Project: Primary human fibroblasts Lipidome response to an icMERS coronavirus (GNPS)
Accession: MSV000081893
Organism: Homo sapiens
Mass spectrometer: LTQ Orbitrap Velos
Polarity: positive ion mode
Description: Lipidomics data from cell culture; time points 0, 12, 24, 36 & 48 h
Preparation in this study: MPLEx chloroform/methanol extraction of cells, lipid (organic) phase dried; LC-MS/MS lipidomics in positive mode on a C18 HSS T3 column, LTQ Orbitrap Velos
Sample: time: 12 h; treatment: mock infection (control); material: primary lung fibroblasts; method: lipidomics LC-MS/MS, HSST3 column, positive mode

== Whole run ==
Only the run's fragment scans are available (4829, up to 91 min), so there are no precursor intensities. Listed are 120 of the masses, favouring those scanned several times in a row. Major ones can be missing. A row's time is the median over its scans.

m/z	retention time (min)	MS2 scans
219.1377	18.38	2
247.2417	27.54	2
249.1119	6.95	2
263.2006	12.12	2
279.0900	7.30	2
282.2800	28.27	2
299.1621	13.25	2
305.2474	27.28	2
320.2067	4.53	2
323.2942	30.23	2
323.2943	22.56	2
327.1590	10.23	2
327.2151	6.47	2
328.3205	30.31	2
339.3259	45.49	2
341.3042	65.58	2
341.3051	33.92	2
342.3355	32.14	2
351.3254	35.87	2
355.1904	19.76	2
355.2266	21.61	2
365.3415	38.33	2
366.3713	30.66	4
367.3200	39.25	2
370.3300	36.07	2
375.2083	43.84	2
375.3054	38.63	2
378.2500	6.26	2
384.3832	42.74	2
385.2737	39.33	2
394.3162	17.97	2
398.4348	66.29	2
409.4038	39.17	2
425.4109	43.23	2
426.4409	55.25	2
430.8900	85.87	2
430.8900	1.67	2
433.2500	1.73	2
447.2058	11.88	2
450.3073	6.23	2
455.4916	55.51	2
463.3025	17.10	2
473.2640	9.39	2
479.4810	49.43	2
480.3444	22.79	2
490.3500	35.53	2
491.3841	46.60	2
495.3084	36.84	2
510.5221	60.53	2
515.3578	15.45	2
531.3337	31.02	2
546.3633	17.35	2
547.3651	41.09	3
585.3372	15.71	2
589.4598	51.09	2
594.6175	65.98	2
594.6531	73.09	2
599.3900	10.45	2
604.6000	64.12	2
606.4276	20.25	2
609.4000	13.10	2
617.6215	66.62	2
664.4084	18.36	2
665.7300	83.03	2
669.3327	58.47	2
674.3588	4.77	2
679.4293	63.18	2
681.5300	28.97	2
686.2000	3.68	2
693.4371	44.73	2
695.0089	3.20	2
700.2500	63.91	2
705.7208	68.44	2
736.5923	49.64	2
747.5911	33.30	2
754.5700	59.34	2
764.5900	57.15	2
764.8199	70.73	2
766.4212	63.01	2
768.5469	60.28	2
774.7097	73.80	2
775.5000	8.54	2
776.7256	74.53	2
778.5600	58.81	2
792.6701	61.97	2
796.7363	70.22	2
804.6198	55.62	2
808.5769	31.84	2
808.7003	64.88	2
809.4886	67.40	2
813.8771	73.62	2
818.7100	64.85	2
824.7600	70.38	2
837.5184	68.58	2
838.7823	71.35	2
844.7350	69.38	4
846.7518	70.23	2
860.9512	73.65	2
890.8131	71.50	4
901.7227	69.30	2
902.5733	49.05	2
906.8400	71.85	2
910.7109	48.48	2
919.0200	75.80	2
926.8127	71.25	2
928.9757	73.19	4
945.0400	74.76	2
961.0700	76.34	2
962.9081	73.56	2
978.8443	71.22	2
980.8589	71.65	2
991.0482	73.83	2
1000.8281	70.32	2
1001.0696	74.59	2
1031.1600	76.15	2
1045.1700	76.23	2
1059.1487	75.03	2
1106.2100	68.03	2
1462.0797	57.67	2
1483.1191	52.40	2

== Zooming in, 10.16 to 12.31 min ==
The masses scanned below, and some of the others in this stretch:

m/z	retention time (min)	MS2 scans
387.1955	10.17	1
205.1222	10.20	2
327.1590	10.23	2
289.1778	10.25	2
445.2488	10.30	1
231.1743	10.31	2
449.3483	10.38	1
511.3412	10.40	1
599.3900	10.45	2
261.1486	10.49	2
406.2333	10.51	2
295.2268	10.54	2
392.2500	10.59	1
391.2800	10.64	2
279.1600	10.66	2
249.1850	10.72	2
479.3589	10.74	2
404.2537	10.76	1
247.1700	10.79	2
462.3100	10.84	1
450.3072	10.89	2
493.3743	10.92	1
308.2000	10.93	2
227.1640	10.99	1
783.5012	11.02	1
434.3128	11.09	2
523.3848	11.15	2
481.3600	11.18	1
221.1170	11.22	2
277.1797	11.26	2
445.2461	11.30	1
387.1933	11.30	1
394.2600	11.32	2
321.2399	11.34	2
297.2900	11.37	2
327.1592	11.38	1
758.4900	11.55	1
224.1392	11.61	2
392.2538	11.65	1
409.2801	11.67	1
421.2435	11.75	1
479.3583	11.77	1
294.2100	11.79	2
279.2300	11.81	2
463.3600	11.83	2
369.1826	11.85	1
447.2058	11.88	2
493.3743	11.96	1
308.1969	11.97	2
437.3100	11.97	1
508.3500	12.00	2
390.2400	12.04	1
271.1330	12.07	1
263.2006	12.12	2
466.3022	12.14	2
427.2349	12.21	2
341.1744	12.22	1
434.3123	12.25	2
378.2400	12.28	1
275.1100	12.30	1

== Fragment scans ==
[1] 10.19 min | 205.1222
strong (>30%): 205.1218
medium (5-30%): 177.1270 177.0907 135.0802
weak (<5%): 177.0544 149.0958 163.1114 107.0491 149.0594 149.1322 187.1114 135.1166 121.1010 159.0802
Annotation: The ion is C13H17O2+. Confidence 0.99.
Fragment ions: 107.0491 C7H7O+ (loss of C6H10O); 121.1010 C9H13+ (loss of C4H4O2); 135.0802 C9H11O+ (loss of C4H6O); 135.1166 C10H15+ (loss of C3H2O2); 149.0594 C9H9O2+ (loss of C4H8); 149.0958 C10H13O+ (loss of C3H4O); 149.1322 C11H17+ (loss of C2O2); 159.0802 C11H11O+ (loss of C2H6O); 163.1114 C11H15O+ (loss of C2H2O); 177.0907 C11H13O2+ (loss of C2H4); 177.1270 C12H17O+ (loss of CO); 187.1114 C13H15O+ (loss of H2O); 205.1218 precursor

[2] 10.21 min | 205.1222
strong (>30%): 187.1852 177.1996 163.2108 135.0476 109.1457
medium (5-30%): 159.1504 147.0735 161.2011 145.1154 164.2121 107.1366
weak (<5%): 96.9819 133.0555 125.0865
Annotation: The ion is C13H17O2+. This scan alone may not settle the call. Some main peaks are unassigned, so the spectrum may be mixed.

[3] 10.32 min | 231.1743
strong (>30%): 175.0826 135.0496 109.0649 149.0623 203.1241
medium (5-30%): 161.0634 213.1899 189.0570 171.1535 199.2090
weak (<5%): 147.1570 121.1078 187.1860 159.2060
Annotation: The ion is C16H23O+. This scan alone may not settle the call. Some main peaks are unassigned, so the spectrum may be mixed.

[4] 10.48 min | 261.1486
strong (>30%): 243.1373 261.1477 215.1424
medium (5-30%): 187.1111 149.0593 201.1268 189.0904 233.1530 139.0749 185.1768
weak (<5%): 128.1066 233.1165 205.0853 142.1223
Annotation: C16H21O3+; most likely C16H20O3 as [M+H]+. No structure assigned. Confidence 0.86.
Fragment ions: 139.0749 C8H11O2+; 149.0593 C9H9O2+; 187.1111 C13H15O+ (loss of C3H6O2); 189.0904 C12H13O2+ (loss of C4H8O); 201.1268 C14H17O+ (loss of C2H4O2); 205.0853 C12H13O3+ (loss of C4H8); 215.1424 C15H19O+ (loss of CH2O2); 233.1165 C14H17O3+ (loss of C2H4); 233.1530 C15H21O2+ (loss of CO); 243.1373 C16H19O2+ (loss of H2O); 261.1477 precursor

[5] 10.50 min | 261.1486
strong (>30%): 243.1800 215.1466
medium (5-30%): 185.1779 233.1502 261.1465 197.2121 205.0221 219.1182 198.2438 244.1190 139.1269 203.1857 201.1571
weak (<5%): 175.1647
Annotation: The ion is C16H21O3+. This scan alone may not settle the call. Some main peaks are unassigned, so the spectrum may be mixed.

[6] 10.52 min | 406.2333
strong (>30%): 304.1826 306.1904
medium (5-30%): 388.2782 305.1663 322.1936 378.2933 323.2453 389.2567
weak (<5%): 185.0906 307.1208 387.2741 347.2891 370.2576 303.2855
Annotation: The ion is C21H32N3O5+. This scan alone may not settle the call.

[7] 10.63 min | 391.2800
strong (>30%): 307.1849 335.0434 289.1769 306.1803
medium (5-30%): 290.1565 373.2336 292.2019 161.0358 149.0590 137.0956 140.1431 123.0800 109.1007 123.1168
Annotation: Ion formula probably C24H39O4+. This scan alone may not settle the call.

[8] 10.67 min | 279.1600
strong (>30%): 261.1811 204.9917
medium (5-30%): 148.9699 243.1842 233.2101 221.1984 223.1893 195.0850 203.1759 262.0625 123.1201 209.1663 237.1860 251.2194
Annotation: The ion is C16H23O4+. This scan alone may not settle the call. Some main peaks are unassigned, so the spectrum may be mixed.

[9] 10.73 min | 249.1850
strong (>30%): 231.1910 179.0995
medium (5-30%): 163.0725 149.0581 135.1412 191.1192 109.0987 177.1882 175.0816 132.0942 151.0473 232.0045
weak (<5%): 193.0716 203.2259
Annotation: The ion is C16H25O2+. This scan alone may not settle the call. Some main peaks are unassigned, so the spectrum may be mixed.

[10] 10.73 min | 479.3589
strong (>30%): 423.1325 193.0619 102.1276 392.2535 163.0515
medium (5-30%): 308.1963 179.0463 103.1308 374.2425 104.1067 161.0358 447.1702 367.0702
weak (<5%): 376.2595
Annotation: Fragments with one fitting formula: 104.1067 C5H14NO+, 102.1276 C6H16N+.

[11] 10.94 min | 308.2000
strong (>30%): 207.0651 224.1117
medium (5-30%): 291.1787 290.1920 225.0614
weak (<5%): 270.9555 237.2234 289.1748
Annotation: Ion formula probably C21H26NO+. This scan alone may not settle the call. Some main peaks are unassigned, so the spectrum may be mixed.

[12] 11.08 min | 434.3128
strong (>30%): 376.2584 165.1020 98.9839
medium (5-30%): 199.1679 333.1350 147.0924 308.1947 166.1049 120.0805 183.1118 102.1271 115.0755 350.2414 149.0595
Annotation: Fragments with one fitting formula: 120.0805 C8H10N+, 102.1271 C6H16N+. Commonly read as 120.0805 (phenylalanine immonium), though other structures fit.

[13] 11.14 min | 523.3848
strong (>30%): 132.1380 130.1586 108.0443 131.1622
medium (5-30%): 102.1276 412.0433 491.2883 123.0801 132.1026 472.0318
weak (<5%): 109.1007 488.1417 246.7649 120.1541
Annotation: Fragments with one fitting formula: 132.1380 C7H18NO+, 132.1026 C6H14NO2+, 130.1586 C8H20N+, 102.1276 C6H16N+.

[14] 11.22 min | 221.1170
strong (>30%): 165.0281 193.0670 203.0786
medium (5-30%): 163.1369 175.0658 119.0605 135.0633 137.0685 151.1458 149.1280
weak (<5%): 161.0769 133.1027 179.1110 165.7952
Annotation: The ion is C13H17O3+. This scan alone may not settle the call. Some main peaks are unassigned, so the spectrum may be mixed.

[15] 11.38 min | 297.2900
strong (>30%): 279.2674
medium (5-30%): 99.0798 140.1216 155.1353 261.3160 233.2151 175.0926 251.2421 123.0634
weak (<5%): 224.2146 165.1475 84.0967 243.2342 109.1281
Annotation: The ion is C18H37N2O+. This scan alone may not settle the call. Some main peaks are unassigned, so the spectrum may be mixed.

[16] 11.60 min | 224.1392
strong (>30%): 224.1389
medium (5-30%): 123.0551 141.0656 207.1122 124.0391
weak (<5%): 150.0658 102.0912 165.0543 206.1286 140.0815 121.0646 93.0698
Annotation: C11H18N3O2+; most likely C11H17N3O2 as [M+H]+. No structure assigned. Confidence 0.92.
Fragment ions: 102.0912 C5H12NO+; 123.0551 C6H7N2O+; 124.0391 C6H6NO2+; 140.0815 C6H10N3O+ (loss of C5H8O); 141.0656 C6H9N2O2+ (loss of C5H9N); 150.0658 C7H8N3O+ (loss of C4H10O); 206.1286 C11H16N3O+ (loss of H2O); 207.1122 C11H15N2O2+ (loss of NH3); 224.1389 precursor

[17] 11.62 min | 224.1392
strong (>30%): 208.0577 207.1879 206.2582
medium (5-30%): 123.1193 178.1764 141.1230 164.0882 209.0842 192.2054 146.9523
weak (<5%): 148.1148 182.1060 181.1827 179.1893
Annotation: The ion is C11H18N3O2+. This scan alone may not settle the call. Some main peaks are unassigned, so the spectrum may be mixed.

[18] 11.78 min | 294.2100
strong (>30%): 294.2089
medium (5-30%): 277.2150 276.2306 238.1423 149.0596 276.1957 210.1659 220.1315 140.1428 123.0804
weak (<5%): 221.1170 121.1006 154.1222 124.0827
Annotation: Unknown.

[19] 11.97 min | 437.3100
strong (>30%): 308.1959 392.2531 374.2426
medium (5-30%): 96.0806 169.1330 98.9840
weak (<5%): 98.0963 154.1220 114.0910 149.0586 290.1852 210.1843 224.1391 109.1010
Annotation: Ion formula probably C23H41N4O4+. Confidence 0.54.
Fragment ions: 96.0806 C6H10N+; 169.1330 C9H17N2O+; 308.1959 C16H26N3O3+; 374.2426 C21H32N3O3+; 392.2531 C21H34N3O4+ (loss of C2H7N)

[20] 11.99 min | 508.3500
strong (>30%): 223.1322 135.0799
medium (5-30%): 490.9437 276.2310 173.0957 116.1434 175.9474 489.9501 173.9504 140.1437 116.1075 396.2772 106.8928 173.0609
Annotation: Fragments with one fitting formula: 140.1437 C9H18N+, 116.1434 C7H18N+, 116.1075 C6H14NO+.

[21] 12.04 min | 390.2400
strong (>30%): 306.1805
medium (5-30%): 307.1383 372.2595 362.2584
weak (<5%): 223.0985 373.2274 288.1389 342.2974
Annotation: Ion formula probably C21H32N3O4+. This scan alone may not settle the call. Confidence 0.78.
Fragment ions: 306.1805 C16H24N3O3+ (loss of C5H8O)

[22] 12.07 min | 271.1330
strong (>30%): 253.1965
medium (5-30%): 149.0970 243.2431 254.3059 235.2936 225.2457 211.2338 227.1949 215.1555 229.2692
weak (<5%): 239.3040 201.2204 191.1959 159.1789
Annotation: The ion is C17H19O3+. This scan alone may not settle the call.

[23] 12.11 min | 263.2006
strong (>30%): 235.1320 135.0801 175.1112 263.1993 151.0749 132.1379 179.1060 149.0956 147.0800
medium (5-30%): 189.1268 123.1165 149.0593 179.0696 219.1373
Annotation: Ion formula probably C17H27O2+. Confidence 0.89.
Fragment ions: 123.1165 C9H15+; 135.0801 C9H11O+; 147.0800 C10H11O+; 149.0593 C9H9O2+; 149.0956 C10H13O+; 151.0749 C9H11O2+; 175.1112 C12H15O+ (loss of C5H12O); 179.1060 C11H15O2+ (loss of C6H12); 189.1268 C13H17O+ (loss of C4H10O); 219.1373 C14H19O2+ (loss of C3H8); 263.1993 precursor

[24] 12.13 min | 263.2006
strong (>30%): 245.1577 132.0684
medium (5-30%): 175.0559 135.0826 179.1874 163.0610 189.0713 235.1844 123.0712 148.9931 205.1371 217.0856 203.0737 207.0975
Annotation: Ion formula probably C17H27O2+. This scan alone may not settle the call. Some main peaks are unassigned, so the spectrum may be mixed.

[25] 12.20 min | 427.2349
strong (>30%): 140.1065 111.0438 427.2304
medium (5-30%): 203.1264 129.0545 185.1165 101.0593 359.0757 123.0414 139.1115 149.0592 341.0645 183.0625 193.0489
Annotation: Unknown.

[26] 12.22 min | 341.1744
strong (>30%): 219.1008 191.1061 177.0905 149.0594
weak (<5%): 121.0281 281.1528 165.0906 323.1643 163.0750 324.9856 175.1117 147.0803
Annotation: The ion is C21H25O4+. Confidence 1.00. Likely class: Organooxygen compounds.
Fragment ions: 149.0594 C9H9O2+; 177.0905 C11H13O2+; 191.1061 C12H15O2+; 219.1008 C13H15O3+

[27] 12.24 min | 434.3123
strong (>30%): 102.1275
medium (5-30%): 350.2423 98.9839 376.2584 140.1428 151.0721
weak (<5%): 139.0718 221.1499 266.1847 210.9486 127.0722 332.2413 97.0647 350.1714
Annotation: Fragments with one fitting formula: 140.1428 C9H18N+, 102.1275 C6H16N+.

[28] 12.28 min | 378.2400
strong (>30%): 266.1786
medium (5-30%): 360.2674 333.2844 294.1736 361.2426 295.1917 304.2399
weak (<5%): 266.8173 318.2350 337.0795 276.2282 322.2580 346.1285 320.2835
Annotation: Candidate ion formulas, none certain: C18H37NO5P+ 0.15.

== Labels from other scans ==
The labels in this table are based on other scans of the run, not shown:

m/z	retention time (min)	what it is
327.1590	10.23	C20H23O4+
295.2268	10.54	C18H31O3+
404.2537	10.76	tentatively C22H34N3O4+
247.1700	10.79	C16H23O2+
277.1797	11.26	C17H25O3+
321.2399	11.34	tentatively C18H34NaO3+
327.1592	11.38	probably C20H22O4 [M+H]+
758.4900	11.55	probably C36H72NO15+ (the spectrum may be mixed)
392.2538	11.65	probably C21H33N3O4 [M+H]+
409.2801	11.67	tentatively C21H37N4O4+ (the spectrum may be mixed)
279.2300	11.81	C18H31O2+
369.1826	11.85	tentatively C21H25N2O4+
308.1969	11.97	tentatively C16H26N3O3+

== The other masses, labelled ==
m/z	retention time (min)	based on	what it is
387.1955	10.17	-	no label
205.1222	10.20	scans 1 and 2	C13H17O2+
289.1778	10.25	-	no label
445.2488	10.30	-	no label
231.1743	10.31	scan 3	probably C16H23O+ (the spectrum may be mixed)
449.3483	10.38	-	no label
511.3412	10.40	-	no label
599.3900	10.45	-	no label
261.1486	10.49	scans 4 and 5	probably C16H20O3 [M+H]+
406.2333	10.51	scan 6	probably C21H32N3O5+
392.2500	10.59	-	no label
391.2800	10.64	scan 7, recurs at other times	tentatively C24H39O4+ (perhaps background, or a peak's tail)
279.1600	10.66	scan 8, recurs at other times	probably C16H23O4+ (the spectrum may be mixed) (perhaps background, or a peak's tail)
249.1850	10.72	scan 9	probably C16H25O2+ (the spectrum may be mixed)
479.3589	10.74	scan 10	no label
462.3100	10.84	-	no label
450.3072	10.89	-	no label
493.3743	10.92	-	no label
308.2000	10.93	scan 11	tentatively C21H26NO+ (the spectrum may be mixed)
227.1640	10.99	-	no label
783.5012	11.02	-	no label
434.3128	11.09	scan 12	no label
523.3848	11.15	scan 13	no label
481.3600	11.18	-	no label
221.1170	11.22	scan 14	probably C13H17O3+ (the spectrum may be mixed)
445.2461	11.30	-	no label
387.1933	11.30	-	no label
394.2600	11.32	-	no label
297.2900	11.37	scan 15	probably C18H37N2O+ (the spectrum may be mixed)
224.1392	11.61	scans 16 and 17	probably C11H17N3O2 [M+H]+
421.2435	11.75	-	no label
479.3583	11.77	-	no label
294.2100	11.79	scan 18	no label
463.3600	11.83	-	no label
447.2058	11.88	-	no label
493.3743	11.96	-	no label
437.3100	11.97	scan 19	tentatively C23H41N4O4+
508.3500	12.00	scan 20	no label
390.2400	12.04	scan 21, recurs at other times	tentatively C21H32N3O4+ (perhaps background, or a peak's tail)
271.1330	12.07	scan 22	probably C17H19O3+
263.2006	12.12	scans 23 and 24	tentatively C17H27O2+
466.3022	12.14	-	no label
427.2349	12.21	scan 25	no label
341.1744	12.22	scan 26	C21H25O4+
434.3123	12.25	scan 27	no label
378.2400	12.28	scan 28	no label
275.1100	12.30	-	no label